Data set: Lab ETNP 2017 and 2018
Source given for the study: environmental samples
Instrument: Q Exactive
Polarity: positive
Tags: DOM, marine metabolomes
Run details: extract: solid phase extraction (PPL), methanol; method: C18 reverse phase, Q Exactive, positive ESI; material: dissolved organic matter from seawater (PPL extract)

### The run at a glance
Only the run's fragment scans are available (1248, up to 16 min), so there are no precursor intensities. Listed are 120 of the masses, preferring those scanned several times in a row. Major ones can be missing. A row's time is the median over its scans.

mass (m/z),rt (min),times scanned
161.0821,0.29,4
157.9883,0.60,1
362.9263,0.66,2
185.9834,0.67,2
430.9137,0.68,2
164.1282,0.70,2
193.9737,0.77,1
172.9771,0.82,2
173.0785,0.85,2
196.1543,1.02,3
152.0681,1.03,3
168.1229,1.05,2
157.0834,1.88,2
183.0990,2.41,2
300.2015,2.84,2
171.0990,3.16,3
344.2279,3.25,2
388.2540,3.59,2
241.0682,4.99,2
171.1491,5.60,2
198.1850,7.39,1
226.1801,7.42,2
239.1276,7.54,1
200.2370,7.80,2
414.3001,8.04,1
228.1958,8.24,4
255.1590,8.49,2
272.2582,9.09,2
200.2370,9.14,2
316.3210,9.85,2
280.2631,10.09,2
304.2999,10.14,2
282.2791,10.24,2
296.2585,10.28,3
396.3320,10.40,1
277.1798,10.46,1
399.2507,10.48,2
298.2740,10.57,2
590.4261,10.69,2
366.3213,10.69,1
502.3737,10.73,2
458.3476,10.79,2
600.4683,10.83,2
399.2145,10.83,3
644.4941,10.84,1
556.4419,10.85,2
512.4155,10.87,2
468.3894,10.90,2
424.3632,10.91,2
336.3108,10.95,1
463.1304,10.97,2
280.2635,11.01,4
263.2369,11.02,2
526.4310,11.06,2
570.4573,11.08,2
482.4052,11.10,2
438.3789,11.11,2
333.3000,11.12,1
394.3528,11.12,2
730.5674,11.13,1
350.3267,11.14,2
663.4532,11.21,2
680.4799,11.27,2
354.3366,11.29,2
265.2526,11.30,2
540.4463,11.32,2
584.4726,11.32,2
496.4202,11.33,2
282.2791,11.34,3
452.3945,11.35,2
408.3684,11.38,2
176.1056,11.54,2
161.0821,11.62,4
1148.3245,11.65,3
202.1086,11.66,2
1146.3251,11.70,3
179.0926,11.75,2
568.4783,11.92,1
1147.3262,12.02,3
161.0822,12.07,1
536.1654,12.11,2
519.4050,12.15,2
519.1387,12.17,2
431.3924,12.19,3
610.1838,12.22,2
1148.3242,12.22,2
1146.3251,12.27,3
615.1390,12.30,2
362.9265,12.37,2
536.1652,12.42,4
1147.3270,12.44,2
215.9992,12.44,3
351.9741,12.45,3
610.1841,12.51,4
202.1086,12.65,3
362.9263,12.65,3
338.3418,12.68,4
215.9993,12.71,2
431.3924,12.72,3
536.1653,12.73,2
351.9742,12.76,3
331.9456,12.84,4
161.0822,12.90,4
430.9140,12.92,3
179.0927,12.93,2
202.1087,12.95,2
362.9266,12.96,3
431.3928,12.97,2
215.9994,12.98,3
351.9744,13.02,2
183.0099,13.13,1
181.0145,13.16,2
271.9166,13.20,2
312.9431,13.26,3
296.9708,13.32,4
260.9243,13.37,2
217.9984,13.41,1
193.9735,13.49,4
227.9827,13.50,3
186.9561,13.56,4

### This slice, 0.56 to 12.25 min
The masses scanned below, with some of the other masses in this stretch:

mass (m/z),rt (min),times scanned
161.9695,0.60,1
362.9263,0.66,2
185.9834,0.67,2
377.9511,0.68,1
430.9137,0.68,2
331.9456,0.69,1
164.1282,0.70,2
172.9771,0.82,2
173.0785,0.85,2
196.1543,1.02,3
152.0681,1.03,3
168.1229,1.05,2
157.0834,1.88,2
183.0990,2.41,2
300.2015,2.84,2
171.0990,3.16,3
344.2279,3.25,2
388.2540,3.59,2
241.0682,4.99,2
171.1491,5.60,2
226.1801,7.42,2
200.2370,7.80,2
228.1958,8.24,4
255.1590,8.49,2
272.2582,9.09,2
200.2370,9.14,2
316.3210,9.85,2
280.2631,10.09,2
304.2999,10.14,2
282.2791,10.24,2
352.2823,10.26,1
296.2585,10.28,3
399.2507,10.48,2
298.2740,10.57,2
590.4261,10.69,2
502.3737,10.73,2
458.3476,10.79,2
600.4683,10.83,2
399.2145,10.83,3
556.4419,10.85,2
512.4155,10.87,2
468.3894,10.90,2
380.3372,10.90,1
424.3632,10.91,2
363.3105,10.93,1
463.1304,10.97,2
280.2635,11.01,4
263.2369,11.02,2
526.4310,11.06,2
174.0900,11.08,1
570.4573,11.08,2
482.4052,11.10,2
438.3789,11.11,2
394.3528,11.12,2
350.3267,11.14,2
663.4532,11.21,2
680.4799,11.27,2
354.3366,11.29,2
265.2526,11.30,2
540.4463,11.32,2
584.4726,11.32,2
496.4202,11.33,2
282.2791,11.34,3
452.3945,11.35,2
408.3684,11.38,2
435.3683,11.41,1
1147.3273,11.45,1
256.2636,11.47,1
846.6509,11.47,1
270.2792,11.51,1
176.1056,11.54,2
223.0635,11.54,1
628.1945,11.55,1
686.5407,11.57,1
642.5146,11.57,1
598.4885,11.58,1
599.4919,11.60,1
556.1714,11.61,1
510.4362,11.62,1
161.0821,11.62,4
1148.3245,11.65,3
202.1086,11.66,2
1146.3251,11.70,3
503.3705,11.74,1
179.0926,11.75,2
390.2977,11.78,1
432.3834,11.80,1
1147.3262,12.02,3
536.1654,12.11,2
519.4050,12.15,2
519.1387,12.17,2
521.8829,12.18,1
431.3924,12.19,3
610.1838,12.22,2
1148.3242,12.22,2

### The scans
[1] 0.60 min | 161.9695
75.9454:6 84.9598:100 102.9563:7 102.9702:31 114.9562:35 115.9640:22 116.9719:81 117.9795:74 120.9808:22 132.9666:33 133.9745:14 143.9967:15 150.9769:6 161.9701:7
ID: Likely inorganic or metal-containing ion. (p = 0.80)

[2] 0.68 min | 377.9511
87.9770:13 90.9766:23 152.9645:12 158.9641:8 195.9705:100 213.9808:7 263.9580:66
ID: Likely inorganic or metal-containing ion. (p = 0.80)

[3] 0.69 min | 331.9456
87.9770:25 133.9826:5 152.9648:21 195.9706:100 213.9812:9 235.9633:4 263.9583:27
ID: Likely inorganic or metal-containing ion. (p = 0.80)

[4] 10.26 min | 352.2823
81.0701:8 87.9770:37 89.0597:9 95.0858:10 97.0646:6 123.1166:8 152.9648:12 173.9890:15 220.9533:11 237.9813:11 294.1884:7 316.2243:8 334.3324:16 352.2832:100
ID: Ion formula probably C19H39NNaO3+. Another ion of the same compound would help confirm this.

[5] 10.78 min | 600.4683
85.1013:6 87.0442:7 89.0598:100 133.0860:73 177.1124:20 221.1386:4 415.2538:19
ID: Likely Polidocanol, CCCCCCCCCCCCOCCOCCOCCOCCOCCOCCOCCOCCOCCO or a close isomer (C30H62O10, [M+NH4]+). (p = 0.86).
Peaks:
  415.2538 = C18H39O10+
  221.1386 = C10H21O5+
  177.1124 = C8H17O4+
  133.0860 = C6H13O3+
  89.0598 = C4H9O2+
  87.0442 = C4H7O2+
  85.1013 = C6H13+

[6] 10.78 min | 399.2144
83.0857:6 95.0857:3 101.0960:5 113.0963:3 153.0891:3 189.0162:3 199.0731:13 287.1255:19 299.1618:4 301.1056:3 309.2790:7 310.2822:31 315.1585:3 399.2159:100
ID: Ion formula probably C22H32NaO5+. (p = 0.51).
Peaks:
  399.2159 = C22H32NaO5+ precursor
  315.1585 = C19H23O4+
  301.1056 = C15H18NaO5+ (C7H14 lost)
  299.1618 = C17H24NaO3+
  287.1255 = C15H20NaO4+
  199.0731 = C11H12NaO2+
  189.0162 = C8H6NaO4+
  153.0891 = C7H14NaO2+
  113.0963 = C7H13O+
  101.0960 = C6H13O+
  95.0857 = C7H11+
  83.0857 = C6H11+

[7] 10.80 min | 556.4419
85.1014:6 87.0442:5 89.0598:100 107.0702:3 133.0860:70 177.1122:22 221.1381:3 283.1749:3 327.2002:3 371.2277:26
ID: Likely Octaethylene glycol monododecyl ether, CCCCCCCCCCCCOCCOCCOCCOCCOCCOCCOCCOCCO or a close isomer (C28H58O9, [M+NH4]+). (p = 0.74). Likely class: Organooxygen compounds.
Peaks:
  371.2277 = C16H35O9+
  177.1122 = C8H17O4+
  133.0860 = C6H13O3+
  89.0598 = C4H9O2+
  87.0442 = C4H7O2+
  85.1014 = C6H13+

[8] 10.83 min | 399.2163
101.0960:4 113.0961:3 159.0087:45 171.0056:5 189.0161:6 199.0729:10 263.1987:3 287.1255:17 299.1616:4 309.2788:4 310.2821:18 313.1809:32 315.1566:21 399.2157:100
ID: Ion formula probably C22H32NaO5+. (p = 0.69).
Peaks:
  399.2157 = C22H32NaO5+ precursor
  315.1566 = C17H24NaO4+ (C5H8O lost)
  313.1809 = C20H25O3+
  299.1616 = C17H24NaO3+
  287.1255 = C15H20NaO4+
  263.1987 = C15H28NaO2+
  199.0729 = C11H12NaO2+
  189.0161 = C8H6NaO4+
  113.0961 = C7H13O+
  101.0960 = C6H13O+

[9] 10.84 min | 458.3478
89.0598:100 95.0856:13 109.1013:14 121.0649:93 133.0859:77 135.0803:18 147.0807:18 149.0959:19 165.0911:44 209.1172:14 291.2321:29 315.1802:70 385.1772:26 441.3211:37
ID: Likely formula C25H44O6 ([M+NH4]+, ion C25H48NO6+). (p = 0.97).
Chance of each structure for C25H44O6 [M+NH4]+:
  CCCCCCC(C)(C)c1ccc(OCCOCCOCCOCCOCCO)cc1: 0.28
  CCCCCCCCCc1ccc(OCCOCCOCCOCCOCCO)cc1: 0.14
  not listed: 0.58
Peaks:
  441.3211 = C25H45O6+ (NH3 lost)
  315.1802 = C16H27O6+
  209.1172 = C12H17O3+
  165.0911 = C10H13O2+
  149.0959 = C10H13O+
  147.0807 = C10H11O+
  135.0803 = C9H11O+
  121.0649 = C8H9O+
  109.1013 = C8H13+
  95.0856 = C7H11+

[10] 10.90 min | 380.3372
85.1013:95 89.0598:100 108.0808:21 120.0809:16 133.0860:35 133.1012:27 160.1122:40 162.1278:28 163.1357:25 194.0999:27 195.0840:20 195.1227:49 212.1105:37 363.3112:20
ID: Composition C20H46NO5+; not identified further. (p = 1.00).
Peaks:
  363.3112 = C20H43O5+ (NH3 lost)
  195.1227 = C8H19O5+
  163.1357 = C11H17N+•
  162.1278 = C11H16N+
  133.1012 = C10H13+
  85.1013 = C6H13+

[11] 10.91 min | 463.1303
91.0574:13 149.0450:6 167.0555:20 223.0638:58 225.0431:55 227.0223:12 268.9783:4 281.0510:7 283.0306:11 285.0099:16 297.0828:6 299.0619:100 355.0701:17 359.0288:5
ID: Likely siloxane background ion. (p = 0.92)

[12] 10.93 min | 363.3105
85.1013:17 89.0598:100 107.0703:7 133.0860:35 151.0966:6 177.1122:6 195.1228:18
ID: Composition C20H43O5+; not identified further. (p = 1.00).
Peaks:
  195.1228 = C8H19O5+
  151.0966 = C6H15O4+
  107.0703 = C4H11O3+
  85.1013 = C6H13+

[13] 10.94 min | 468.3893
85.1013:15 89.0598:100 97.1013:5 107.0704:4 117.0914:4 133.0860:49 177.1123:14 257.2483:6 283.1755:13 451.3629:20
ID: Likely formula C24H50O7 ([M+NH4]+, ion C24H54NO7+). (p = 0.81).
Chance of each structure for C24H50O7 [M+NH4]+:
  Hexaethylene glycol monododecyl ether, CCCCCCCCCCCCOCCOCCOCCOCCOCCOCCO: 0.38
  CCCCCCCCCCC(C)OCCOCCOCCOCCOCCOCCO (in silico): 0.05
  not listed: 0.57
Peaks:
  451.3629 = C24H51O7+ (NH3 lost)
  283.1755 = C12H27O7+
  257.2483 = C16H33O2+
  107.0704 = C4H11O3+
  97.1013 = C7H13+
  85.1013 = C6H13+

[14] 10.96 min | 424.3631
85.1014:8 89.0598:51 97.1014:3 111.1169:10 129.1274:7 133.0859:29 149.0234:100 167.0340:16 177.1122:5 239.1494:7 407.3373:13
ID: Composition C22H50NO6+; not identified further.

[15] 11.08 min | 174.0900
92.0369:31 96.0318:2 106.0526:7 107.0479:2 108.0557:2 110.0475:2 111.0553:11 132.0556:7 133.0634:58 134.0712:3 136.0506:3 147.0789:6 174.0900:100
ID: Small ions: 132.0556 C7H6N3+.

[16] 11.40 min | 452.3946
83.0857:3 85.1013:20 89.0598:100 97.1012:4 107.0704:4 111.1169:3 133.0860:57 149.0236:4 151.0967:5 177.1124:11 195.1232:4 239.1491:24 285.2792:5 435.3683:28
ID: Tentatively CCCCCCCCCCCCCCOCCOCCOCCOCCOCCO or a related isomer (C24H50O6, [M+NH4]+). (p = 0.54).
Peaks:
  435.3683 = C24H51O6+ (NH3 lost)
  239.1491 = C10H23O6+
  151.0967 = C6H15O4+
  107.0704 = C4H11O3+
  85.1013 = C6H13+

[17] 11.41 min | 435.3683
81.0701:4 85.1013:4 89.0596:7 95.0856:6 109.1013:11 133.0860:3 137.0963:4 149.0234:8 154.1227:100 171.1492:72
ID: Comes out with scan 16, and together they fit one molecule, C24H50O6, as [M+NH4]+ there and [M+H]+ here. So this ion is probably C24H51O6+.

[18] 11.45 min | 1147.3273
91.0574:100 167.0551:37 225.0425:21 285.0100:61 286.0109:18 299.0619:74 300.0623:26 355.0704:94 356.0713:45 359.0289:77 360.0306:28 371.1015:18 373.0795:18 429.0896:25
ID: Likely siloxane background ion. (p = 0.95)

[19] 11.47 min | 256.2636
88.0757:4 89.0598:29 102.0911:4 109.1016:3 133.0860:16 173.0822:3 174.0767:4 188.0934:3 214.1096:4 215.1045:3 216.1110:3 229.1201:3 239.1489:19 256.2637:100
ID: Small ions: 102.0911 C5H12NO+, 88.0757 C4H10NO+.

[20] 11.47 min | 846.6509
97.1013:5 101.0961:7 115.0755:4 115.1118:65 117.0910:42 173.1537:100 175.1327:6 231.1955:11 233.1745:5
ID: Likely formula C43H88O14 ([M+NH4]+, ion C43H92NO14+). (p = 0.84).
Chance of each structure for C43H88O14 [M+NH4]+:
  CCCCOCC(C)OCC(C)OCC(C)OCC(C)OCC(C)OCC(C)OCC(C)OCC(C)OCC(C)OCC(C)OCC(C)OCC(C)OCC(C)O (in silico): 0.17
  CCCCOC(C)COC(C)COC(C)COC(C)COC(C)COC(C)COC(C)COC(C)COC(C)COC(C)COC(C)COC(C)COC(C)CO: 0.09
  not listed: 0.74
Peaks:
  233.1745 = C12H25O4+
  231.1955 = C13H27O3+
  175.1327 = C9H19O3+
  173.1537 = C10H21O2+
  117.0910 = C6H13O2+
  115.1118 = C7H15O+
  115.0755 = C6H11O2+
  101.0961 = C6H13O+
  97.1013 = C7H13+

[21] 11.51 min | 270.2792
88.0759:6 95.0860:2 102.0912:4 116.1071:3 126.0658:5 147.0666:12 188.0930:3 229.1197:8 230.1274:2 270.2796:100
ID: Likely siloxane background ion. (p = 0.95)

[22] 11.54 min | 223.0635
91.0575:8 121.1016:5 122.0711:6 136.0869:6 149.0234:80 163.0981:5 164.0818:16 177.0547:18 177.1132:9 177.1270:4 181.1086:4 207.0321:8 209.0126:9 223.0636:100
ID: Small ions: 163.0981 C8H11N4+, 136.0869 C7H10N3+, 122.0711 C6H8N3+.

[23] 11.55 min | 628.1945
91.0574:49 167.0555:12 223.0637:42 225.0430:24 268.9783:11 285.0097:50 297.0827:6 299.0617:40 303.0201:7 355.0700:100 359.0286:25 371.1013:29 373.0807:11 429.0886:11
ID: Likely siloxane background ion. (p = 0.95)

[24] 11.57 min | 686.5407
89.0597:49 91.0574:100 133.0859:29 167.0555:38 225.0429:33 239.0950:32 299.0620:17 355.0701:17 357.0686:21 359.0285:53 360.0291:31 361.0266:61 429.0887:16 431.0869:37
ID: Ion formula probably C35H76NO11+. A better scan would help confirm this.

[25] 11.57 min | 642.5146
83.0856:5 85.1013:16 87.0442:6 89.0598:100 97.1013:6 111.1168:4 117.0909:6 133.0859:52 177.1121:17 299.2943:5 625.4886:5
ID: Tentatively CCCCCCCCCCCCCCCOCCOCCOCCOCCOCCOCCOCCOCCOCCO or a related isomer (C33H68O10, [M+NH4]+). (p = 0.52).
Peaks:
  625.4886 = C33H69O10+ (NH3 lost)
  299.2943 = C19H39O2+
  177.1121 = C8H17O4+
  133.0859 = C6H13O3+
  117.0909 = C6H13O2+
  97.1013 = C7H13+
  89.0598 = C4H9O2+
  87.0442 = C4H7O2+
  85.1013 = C6H13+
  83.0856 = C6H11+

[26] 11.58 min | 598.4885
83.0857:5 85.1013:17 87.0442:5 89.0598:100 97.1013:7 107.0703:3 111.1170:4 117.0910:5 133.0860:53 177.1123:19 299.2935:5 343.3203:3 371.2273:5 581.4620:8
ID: Tentatively CCCCCCCCCCCCCCCOCCOCCOCCOCCOCCOCCOCCOCCO or a related isomer (C31H64O9, [M+NH4]+). (p = 0.68).
Peaks:
  581.4620 = C31H65O9+ (NH3 lost)
  371.2273 = C16H35O9+
  299.2935 = C19H39O2+
  117.0910 = C6H13O2+
  97.1013 = C7H13+
  87.0442 = C4H7O2+
  85.1013 = C6H13+
  83.0857 = C6H11+

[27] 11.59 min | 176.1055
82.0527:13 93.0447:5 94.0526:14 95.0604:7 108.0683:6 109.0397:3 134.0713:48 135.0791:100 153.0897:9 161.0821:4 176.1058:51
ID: Small ions: 134.0713 C7H8N3+.

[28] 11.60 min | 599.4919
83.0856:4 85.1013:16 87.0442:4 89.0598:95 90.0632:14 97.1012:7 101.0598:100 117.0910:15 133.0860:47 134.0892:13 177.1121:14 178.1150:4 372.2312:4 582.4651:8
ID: Tentatively CCCCCCCCCCCCCCCOCCOCCOCCOCCOCCOCCOCCOCCO or a related isomer (C31H64O9, [M+NH4]+). (p = 0.61) Likely class: Organooxygen compounds. The selected precursor is its M+1 isotope peak.

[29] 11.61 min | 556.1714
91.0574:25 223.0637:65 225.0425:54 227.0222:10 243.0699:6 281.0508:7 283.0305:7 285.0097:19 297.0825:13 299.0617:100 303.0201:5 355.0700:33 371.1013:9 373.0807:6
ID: Likely siloxane background ion. (p = 0.95)

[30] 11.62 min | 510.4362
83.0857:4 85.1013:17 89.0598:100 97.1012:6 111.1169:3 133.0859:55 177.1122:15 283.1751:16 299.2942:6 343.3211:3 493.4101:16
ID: Tentatively CCCCCCCCCCCCCCCOCCOCCOCCOCCOCCOCCO or a related isomer (C27H56O7, [M+NH4]+). (p = 0.51). Likely class: Organooxygen compounds.
Peaks:
  493.4101 = C27H57O7+ (NH3 lost)
  283.1751 = C12H27O7+
  97.1012 = C7H13+
  85.1013 = C6H13+

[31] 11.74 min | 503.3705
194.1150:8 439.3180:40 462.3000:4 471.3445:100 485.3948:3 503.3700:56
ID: Ion formula probably C29H52NaO5+. Another ion of the same compound would help confirm this. (p = 0.78).
Peaks:
  503.3700 = C29H52NaO5+ precursor
  471.3445 = C28H48NaO4+ (CH4O lost)

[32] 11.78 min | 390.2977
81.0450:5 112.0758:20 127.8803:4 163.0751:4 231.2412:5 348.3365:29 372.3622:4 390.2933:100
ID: Small ions: 112.0758 C6H10NO+, 81.0450 C4H5N2+.

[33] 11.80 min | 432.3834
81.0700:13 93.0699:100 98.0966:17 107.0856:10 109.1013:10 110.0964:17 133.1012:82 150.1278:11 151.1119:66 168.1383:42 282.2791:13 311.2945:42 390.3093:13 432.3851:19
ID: Likely formula C28H49NO2 ([M+H]+, ion C28H50NO2+). (p = 0.76).
Peaks:
  432.3851 = C28H50NO2+ precursor
  311.2945 = C20H39O2+
  282.2791 = C18H36NO+
  168.1383 = C10H18NO+
  151.1119 = C10H15O+
  150.1278 = C10H16N+
  133.1012 = C10H13+
  110.0964 = C7H12N+
  109.1013 = C8H13+
  107.0856 = C8H11+
  98.0966 = C6H12N+
  93.0699 = C7H9+
  81.0700 = C6H9+

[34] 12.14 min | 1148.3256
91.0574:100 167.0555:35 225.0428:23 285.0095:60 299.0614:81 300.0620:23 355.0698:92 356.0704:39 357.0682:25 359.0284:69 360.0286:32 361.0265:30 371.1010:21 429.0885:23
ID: Likely siloxane background ion. (p = 0.95)

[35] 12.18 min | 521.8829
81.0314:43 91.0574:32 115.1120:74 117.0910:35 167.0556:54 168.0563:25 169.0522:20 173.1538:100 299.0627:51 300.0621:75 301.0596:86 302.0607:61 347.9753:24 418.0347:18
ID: Small ions: 173.1538 C10H21O2+, 117.0910 C6H13O2+, 115.1120 C7H15O+.

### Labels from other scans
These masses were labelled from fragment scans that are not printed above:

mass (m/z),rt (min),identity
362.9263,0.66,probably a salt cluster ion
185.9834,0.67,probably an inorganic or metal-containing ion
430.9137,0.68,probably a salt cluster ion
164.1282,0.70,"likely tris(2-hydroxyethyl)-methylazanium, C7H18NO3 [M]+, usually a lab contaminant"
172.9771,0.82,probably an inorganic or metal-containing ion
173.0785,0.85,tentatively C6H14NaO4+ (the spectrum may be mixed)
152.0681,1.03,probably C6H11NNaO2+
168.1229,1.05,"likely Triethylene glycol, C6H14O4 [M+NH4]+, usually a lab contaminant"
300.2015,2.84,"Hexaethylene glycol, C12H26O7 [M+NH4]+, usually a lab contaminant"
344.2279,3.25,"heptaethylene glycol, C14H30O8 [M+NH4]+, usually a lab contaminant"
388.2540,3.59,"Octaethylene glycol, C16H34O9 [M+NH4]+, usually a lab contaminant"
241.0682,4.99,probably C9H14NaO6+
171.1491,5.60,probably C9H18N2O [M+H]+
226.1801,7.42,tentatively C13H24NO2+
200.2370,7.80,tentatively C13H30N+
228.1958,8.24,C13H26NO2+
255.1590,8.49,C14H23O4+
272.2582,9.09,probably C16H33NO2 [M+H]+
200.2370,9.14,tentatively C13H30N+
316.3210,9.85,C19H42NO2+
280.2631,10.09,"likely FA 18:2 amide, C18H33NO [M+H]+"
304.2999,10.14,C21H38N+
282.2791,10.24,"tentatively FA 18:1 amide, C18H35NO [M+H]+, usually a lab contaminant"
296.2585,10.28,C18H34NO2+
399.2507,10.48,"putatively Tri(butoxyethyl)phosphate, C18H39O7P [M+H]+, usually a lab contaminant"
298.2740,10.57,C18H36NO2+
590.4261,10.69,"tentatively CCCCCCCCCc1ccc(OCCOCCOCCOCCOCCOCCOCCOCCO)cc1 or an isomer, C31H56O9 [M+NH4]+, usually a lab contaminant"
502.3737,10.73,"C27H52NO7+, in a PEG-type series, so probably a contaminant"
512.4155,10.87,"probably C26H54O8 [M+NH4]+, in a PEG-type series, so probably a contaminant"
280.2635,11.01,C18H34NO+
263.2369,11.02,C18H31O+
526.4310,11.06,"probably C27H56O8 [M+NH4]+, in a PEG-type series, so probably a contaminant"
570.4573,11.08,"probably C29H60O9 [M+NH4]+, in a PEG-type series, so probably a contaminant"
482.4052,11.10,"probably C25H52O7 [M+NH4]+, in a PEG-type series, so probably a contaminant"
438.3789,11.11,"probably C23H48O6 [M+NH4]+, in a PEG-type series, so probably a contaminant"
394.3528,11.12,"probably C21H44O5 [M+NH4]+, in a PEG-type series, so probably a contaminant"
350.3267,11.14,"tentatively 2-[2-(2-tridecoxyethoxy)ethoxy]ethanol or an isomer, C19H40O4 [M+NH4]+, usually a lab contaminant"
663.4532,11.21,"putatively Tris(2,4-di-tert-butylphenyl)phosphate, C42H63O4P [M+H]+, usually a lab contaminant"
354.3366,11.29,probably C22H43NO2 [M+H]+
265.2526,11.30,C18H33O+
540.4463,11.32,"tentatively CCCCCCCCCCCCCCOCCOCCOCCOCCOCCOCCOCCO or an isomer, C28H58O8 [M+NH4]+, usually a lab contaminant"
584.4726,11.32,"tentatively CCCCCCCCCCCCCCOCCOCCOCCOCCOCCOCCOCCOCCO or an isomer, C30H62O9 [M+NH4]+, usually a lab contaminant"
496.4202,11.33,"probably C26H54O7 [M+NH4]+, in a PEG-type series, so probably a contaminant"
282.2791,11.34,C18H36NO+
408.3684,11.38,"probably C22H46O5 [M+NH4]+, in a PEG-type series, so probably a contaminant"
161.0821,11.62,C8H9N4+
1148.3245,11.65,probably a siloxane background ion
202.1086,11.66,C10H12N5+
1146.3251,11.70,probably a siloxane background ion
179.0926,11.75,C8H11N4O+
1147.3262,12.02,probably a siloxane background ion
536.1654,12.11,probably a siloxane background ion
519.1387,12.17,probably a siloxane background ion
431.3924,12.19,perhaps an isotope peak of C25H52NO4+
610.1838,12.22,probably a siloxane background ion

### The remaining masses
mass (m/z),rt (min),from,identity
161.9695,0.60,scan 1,probably an inorganic or metal-containing ion
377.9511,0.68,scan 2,probably an inorganic or metal-containing ion
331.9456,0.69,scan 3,probably an inorganic or metal-containing ion
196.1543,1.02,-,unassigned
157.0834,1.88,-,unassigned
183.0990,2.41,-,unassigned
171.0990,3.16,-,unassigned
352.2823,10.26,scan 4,tentatively C19H39NNaO3+
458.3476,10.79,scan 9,"probably C25H44O6 [M+NH4]+, in a PEG-type series, so probably a contaminant"
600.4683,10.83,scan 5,"likely Polidocanol or an isomer, C30H62O10 [M+NH4]+, usually a lab contaminant"
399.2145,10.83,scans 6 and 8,tentatively C22H32NaO5+
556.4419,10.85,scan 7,"likely Octaethylene glycol monododecyl ether or an isomer, C28H58O9 [M+NH4]+, usually a lab contaminant"
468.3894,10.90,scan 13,"probably C24H50O7 [M+NH4]+, in a PEG-type series, so probably a contaminant"
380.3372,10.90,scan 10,"C20H46NO5+, in a PEG-type series, so probably a contaminant"
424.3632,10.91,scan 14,"probably C22H50NO6+, in a PEG-type series, so probably a contaminant"
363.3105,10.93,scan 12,C20H43O5+
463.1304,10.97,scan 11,probably a siloxane background ion
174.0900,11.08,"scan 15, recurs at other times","unassigned (perhaps background, or a peak's tail)"
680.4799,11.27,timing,"probably [M+NH4]+ of the molecule that gives 663.4532 (putatively Tris(2,4-di-tert-butylphenyl)phosphate), usually a lab contaminant"
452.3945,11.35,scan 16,"tentatively CCCCCCCCCCCCCCOCCOCCOCCOCCOCCO or an isomer, C24H50O6 [M+NH4]+, usually a lab contaminant"
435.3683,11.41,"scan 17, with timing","probably [M+H]+ of the molecule that gives 452.3945 (tentatively CCCCCCCCCCCCCCOCCOCCOCCOCCOCCO or an isomer), usually a lab contaminant"
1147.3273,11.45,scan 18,probably a siloxane background ion
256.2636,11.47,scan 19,unassigned
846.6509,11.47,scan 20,probably C43H88O14 [M+NH4]+
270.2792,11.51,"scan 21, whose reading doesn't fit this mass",unassigned
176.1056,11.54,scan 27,unassigned
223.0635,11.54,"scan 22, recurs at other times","unassigned (perhaps background, or a peak's tail)"
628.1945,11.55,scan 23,probably a siloxane background ion
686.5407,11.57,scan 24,"tentatively C35H76NO11+, in a PEG-type series, so probably a contaminant"
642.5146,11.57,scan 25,"tentatively CCCCCCCCCCCCCCCOCCOCCOCCOCCOCCOCCOCCOCCOCCO or an isomer, C33H68O10 [M+NH4]+, usually a lab contaminant"
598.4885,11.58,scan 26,"tentatively CCCCCCCCCCCCCCCOCCOCCOCCOCCOCCOCCOCCOCCO or an isomer, C31H64O9 [M+NH4]+, usually a lab contaminant"
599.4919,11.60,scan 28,perhaps an isotope peak of C31H68NO9+
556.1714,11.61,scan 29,probably a siloxane background ion
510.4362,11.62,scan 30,"tentatively CCCCCCCCCCCCCCCOCCOCCOCCOCCOCCOCCO or an isomer, C27H56O7 [M+NH4]+, usually a lab contaminant"
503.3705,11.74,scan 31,tentatively C29H52NaO5+
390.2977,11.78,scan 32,unassigned
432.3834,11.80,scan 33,probably C28H49NO2 [M+H]+
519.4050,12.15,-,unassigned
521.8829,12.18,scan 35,unassigned
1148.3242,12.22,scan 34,probably a siloxane background ion

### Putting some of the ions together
- At 11.21 min, 2 masses probably come from one molecule, putatively Tris(2,4-di-tert-butylphenyl)phosphate (C42H63O4P), usually a lab contaminant: 663.4532 [M+H]+ and 680.4799 [M+NH4]+.
- At 11.35 min, 2 masses probably come from one molecule, tentatively CCCCCCCCCCCCCCOCCOCCOCCOCCOCCO or an isomer (C24H50O6), usually a lab contaminant: 452.3945 [M+NH4]+ and 435.3683 [M+H]+.